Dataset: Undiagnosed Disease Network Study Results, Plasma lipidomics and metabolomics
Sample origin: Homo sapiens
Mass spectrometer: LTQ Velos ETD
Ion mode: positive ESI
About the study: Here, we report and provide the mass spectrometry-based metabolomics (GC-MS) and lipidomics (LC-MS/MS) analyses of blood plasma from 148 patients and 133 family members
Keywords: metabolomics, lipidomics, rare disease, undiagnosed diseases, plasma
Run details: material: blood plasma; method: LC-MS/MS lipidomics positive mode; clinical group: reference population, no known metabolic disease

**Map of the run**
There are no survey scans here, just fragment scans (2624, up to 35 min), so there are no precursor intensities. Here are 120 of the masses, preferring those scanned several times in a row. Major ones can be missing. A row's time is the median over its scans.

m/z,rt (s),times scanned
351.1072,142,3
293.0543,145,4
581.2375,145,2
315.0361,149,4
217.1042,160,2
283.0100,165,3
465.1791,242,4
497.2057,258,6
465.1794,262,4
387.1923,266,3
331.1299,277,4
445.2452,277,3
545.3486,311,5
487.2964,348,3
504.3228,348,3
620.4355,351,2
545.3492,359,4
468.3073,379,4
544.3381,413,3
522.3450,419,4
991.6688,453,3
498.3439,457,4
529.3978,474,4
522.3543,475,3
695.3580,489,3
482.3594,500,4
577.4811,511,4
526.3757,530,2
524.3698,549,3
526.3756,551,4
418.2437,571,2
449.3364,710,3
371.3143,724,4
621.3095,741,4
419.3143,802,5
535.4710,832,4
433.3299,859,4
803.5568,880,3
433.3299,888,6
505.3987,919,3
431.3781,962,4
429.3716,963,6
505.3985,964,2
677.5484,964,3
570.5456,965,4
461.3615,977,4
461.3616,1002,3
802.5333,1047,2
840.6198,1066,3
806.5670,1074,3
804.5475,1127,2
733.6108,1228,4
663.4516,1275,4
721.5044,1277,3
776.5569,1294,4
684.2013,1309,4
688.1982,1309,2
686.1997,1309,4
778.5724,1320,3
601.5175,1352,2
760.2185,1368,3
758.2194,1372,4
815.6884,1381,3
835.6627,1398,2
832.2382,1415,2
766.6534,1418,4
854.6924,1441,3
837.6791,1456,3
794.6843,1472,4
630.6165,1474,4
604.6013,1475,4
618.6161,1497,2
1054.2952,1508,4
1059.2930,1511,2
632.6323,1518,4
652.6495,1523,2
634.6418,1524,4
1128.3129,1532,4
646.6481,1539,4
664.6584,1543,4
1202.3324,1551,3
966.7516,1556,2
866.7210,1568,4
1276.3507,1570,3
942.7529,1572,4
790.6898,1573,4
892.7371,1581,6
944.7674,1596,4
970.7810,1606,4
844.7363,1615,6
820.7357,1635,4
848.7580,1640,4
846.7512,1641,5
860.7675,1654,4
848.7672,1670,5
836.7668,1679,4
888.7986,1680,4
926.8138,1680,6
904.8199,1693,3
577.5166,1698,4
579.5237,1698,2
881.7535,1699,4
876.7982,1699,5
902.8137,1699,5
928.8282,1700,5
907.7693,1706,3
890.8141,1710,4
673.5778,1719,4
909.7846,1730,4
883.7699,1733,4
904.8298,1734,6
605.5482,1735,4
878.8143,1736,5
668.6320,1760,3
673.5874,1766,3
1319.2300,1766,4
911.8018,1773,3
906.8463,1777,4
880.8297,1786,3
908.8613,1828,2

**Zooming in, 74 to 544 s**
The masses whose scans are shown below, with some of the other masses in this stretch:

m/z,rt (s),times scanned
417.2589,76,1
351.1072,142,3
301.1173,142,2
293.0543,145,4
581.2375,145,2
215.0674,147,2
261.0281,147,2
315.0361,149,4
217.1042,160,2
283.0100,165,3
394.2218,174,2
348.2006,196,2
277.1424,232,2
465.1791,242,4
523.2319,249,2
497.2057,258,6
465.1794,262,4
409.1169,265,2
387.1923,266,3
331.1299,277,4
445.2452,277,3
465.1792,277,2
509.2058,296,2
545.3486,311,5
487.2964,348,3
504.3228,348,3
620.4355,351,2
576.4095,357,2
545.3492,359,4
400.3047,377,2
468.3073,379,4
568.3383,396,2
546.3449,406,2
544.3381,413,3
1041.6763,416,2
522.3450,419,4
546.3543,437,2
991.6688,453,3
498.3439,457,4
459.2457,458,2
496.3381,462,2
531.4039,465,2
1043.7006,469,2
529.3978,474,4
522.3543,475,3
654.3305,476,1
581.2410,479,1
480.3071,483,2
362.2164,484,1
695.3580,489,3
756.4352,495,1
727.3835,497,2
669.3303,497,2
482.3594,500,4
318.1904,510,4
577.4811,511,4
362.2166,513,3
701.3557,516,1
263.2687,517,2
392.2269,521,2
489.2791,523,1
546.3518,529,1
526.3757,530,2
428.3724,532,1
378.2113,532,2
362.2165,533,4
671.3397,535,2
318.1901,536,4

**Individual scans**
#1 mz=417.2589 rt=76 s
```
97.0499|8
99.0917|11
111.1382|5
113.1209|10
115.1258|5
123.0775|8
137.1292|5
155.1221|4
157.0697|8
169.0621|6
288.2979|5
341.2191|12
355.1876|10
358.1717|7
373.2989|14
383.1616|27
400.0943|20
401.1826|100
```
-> Low-mass fragments fit 99.0917 C5H11N2+, 97.0499 C3H5N4+.

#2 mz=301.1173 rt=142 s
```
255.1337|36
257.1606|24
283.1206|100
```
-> The ion is C16H17N2O4+. A better scan would help confirm this. Much of the strong signal is not assigned to this ion.

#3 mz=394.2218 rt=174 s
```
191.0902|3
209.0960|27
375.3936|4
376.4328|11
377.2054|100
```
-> The ion is C21H32NO6+. A better scan would help confirm this. Much of the strong signal is not assigned to this ion.

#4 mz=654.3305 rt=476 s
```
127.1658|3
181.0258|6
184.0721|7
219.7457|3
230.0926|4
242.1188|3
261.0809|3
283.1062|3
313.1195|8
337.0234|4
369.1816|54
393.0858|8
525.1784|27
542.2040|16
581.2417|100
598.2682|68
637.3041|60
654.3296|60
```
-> Tentative composition C33H54NO8P2+. A better scan would help confirm this.
Peaks: m/z 181.0258 C5H10O5P+; m/z 184.0721 C5H15NO4P+; m/z 230.0926 C10H17NO3P+; m/z 313.1195 C15H22O5P+; m/z 369.1816 C19H30O5P+; m/z 393.0858 C15H23O8P2+; m/z 525.1784 C25H35O8P2+; m/z 542.2040 C25H38NO8P2+; m/z 581.2417 C29H43O8P2+ (C4H11N lost); m/z 598.2682 C29H46NO8P2+ (C4H8 lost); m/z 637.3041 C33H51O8P2+ (NH3 lost); m/z 654.3296 C33H54NO8P2+ (precursor)

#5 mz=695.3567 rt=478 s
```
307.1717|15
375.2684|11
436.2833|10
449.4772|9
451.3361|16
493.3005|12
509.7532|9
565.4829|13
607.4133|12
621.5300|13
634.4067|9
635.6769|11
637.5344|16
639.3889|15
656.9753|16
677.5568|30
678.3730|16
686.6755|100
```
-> Tentative composition C35H57N2O8P2+. This ion alone may not settle the call. Much of the strong signal is not assigned to this ion.

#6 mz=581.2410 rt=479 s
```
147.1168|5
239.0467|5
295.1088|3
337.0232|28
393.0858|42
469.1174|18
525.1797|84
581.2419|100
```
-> Precursor loses C4H8 to 525.1797. Low-mass fragments fit 147.1168 C11H15+.

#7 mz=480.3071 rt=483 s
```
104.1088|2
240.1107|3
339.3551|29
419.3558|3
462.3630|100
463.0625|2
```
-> The ion is C23H47NO7P+. A better scan would help confirm this. Much of the strong signal is not assigned to this ion.

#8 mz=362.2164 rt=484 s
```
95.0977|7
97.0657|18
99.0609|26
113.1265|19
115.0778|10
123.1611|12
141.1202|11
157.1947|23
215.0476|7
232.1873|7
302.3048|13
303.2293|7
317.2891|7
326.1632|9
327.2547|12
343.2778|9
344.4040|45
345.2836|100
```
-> The ion is C17H32NO7+. A better scan would help confirm this. Much of the strong signal is not assigned to this ion.

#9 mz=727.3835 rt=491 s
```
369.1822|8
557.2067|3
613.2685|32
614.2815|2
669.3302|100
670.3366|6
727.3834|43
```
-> Formula candidates: C32H59N2O16+ 0.10.

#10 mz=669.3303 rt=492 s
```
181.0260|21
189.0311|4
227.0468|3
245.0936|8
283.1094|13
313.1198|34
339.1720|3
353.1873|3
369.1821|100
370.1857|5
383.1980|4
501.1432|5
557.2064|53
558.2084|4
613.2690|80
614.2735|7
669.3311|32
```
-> Formula candidates: C41H46N2NaO5+ 0.11. Precursor loses C4H8 to 613.2690.

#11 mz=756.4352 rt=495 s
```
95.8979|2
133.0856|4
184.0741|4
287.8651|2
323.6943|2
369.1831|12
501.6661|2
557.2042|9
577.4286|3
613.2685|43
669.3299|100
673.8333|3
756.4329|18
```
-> Formula candidates: C35H66NO16+ 0.74; C36H70NO11S2+ 0.15. The first would be C35H62O16 as [M+NH4]+. If C35H66NO16+: assigned ions: 669.3299 C30H53O16+, 613.2685 C26H45O16+, 557.2042 C22H37O16+, 369.1831 C26H25O2+.

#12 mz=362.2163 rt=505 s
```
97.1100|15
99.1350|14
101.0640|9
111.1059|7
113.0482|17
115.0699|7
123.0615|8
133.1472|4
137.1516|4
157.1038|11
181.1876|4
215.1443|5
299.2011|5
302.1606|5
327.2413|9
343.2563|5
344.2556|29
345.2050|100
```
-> The ion is C17H32NO7+. A better scan would help confirm this. Much of the strong signal is not assigned to this ion.

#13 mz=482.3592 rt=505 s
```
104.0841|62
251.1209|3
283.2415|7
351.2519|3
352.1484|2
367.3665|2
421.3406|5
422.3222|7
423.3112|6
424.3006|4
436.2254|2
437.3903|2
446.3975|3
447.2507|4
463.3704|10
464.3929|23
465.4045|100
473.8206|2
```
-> The ion is C24H53NO6P+. A better scan would help confirm this. Much of the strong signal is not assigned to this ion.

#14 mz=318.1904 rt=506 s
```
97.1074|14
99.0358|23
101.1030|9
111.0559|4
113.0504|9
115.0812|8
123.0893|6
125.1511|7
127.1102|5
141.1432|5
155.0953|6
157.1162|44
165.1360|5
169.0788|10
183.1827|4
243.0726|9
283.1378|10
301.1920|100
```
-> The ion is C15H28NO6+. A better scan would help confirm this. Much of the strong signal is not assigned to this ion.

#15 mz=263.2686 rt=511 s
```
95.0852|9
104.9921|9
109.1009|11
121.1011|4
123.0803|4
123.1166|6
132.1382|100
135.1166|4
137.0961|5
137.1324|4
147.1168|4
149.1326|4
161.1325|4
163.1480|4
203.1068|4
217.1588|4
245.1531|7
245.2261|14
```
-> Tentative composition C14H35N2O2+.
Peaks: m/z 95.0852 C7H11+; m/z 109.1009 C8H13+; m/z 121.1011 C9H13+; m/z 123.1166 C9H15+; m/z 132.1382 C7H18NO+

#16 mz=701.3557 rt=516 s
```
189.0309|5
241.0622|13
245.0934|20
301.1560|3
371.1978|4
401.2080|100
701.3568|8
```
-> Tentative composition C35H59O10P2+.
Peaks: m/z 189.0309 C7H10O4P+; m/z 241.0622 C11H14O4P+; m/z 245.0934 C11H18O4P+; m/z 401.2080 C20H34O6P+; m/z 701.3568 C35H59O10P2+ (precursor)

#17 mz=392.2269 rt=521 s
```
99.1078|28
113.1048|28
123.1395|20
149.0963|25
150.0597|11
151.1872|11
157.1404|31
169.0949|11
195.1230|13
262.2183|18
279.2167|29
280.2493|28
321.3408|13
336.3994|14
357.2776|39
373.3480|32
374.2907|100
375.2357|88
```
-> Tentative composition C18H34NO8+. A better scan would help confirm this.

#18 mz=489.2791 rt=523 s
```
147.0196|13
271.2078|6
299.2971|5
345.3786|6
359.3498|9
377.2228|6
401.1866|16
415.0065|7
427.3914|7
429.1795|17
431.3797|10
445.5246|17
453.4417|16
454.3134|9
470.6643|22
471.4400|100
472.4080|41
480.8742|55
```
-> Tentative composition C26H42NaO7+. A better scan would help confirm this. Much of the strong signal is not assigned to this ion.

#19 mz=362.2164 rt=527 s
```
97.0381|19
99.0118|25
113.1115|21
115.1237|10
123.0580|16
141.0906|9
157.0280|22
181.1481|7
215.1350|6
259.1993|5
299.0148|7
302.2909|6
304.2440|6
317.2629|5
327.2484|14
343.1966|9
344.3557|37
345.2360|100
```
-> The ion is C17H32NO7+. A better scan would help confirm this. Much of the strong signal is not assigned to this ion.

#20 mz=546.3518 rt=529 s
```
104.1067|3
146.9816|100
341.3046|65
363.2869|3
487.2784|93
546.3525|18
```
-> Likely the lipid LPC 18:0 (C26H54NO7P, [M+Na]+).
Peaks: m/z 146.9816 C2H5NaO4P+; m/z 341.3046 C21H41O3+; m/z 487.2784 C23H45NaO7P+ (C3H9N lost); m/z 546.3525 C26H54NNaO7P+ (precursor)

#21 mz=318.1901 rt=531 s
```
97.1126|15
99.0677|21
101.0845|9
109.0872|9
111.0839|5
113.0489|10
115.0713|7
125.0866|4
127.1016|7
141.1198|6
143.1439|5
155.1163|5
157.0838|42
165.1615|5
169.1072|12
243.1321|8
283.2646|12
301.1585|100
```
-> The ion is C15H28NO6+. A better scan would help confirm this. Much of the strong signal is not assigned to this ion.

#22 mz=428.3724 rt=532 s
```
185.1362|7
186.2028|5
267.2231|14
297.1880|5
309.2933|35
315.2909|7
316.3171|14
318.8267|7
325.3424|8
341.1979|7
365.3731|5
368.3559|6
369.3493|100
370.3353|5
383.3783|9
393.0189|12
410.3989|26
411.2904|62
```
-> Tentative composition C25H50NO4+. A better scan would help confirm this. Much of the strong signal is not assigned to this ion.

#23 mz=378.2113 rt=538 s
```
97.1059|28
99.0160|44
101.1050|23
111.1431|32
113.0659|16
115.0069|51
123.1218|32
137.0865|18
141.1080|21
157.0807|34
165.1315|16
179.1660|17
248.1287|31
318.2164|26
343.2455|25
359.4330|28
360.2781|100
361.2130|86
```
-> Unknown.

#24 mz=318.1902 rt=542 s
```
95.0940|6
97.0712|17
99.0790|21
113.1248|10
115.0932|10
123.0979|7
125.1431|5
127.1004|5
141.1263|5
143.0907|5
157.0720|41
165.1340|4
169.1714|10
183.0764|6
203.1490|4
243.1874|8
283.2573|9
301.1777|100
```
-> The ion is C15H28NO6+. A better scan would help confirm this. Much of the strong signal is not assigned to this ion.

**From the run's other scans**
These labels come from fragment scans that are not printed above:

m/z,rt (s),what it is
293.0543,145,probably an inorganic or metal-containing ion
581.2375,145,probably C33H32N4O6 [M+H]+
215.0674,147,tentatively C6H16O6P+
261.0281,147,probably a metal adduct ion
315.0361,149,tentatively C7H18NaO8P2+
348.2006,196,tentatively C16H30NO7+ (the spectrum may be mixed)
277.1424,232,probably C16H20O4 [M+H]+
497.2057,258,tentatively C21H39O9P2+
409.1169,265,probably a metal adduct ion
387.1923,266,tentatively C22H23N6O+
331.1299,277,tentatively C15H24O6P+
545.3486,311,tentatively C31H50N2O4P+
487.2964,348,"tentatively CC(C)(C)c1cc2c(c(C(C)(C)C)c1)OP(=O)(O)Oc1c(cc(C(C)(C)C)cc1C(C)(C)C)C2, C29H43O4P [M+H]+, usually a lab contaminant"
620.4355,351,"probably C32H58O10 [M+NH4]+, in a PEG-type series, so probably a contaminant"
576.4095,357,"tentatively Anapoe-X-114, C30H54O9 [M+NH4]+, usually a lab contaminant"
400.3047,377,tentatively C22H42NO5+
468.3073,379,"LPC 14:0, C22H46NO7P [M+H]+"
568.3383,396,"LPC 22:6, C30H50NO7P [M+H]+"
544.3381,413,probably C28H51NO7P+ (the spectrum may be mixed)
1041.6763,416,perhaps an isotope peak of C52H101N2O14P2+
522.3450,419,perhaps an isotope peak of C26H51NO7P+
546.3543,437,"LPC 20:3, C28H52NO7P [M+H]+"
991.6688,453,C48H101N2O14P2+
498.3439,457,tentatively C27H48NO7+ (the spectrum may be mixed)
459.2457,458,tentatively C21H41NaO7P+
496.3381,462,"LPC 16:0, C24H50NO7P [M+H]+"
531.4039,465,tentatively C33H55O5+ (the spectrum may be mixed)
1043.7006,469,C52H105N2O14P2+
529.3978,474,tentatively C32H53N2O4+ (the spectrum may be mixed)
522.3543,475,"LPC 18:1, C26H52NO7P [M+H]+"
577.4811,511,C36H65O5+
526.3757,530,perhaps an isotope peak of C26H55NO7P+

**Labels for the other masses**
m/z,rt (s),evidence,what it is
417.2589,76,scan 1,unknown
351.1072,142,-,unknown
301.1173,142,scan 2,probably C16H17N2O4+ (the spectrum may be mixed)
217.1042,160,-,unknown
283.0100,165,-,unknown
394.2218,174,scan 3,probably C21H32NO6+ (the spectrum may be mixed)
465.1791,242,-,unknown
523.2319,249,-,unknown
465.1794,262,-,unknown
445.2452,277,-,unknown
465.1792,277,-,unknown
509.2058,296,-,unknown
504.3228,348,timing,"probably [M+NH4]+ of the molecule that gives 487.2964 (C29H43O4P), usually a lab contaminant"
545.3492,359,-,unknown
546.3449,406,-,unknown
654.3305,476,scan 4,tentatively C33H54NO8P2+
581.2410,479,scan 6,unknown
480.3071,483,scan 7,probably C23H47NO7P+ (the spectrum may be mixed)
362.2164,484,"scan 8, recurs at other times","probably C17H32NO7+ (the spectrum may be mixed) (perhaps background, or a peak's tail)"
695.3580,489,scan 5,tentatively C35H57N2O8P2+ (the spectrum may be mixed)
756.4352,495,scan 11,unknown
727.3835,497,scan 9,unknown
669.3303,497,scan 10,unknown
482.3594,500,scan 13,probably C24H53NO6P+ (the spectrum may be mixed)
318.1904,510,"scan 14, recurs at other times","probably C15H28NO6+ (the spectrum may be mixed) (perhaps background, or a peak's tail)"
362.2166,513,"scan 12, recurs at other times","probably C17H32NO7+ (the spectrum may be mixed) (perhaps background, or a peak's tail)"
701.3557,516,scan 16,tentatively C35H59O10P2+
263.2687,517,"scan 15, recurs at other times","tentatively C14H35N2O2+ (perhaps background, or a peak's tail)"
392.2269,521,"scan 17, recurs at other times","tentatively C18H34NO8+ (perhaps background, or a peak's tail)"
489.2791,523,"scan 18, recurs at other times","tentatively C26H42NaO7+ (the spectrum may be mixed) (perhaps background, or a peak's tail)"
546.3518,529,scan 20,"likely LPC 18:0, C26H54NO7P [M+Na]+"
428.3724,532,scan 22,tentatively C25H50NO4+ (the spectrum may be mixed)
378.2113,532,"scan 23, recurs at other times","unknown (perhaps background, or a peak's tail)"
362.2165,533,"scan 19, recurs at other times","probably C17H32NO7+ (the spectrum may be mixed) (perhaps background, or a peak's tail)"
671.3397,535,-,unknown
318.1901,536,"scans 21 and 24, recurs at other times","probably C15H28NO6+ (the spectrum may be mixed) (perhaps background, or a peak's tail)"

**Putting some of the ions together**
- At 348 s, 2 masses probably come from one molecule, tentatively CC(C)(C)c1cc2c(c(C(C)(C)C)c1)OP(=O)(O)Oc1c(cc(C(C)(C)C)cc1C(C)(C)C)C2 (C29H43O4P), usually a lab contaminant: 487.2964 [M+H]+ and 504.3228 [M+NH4]+.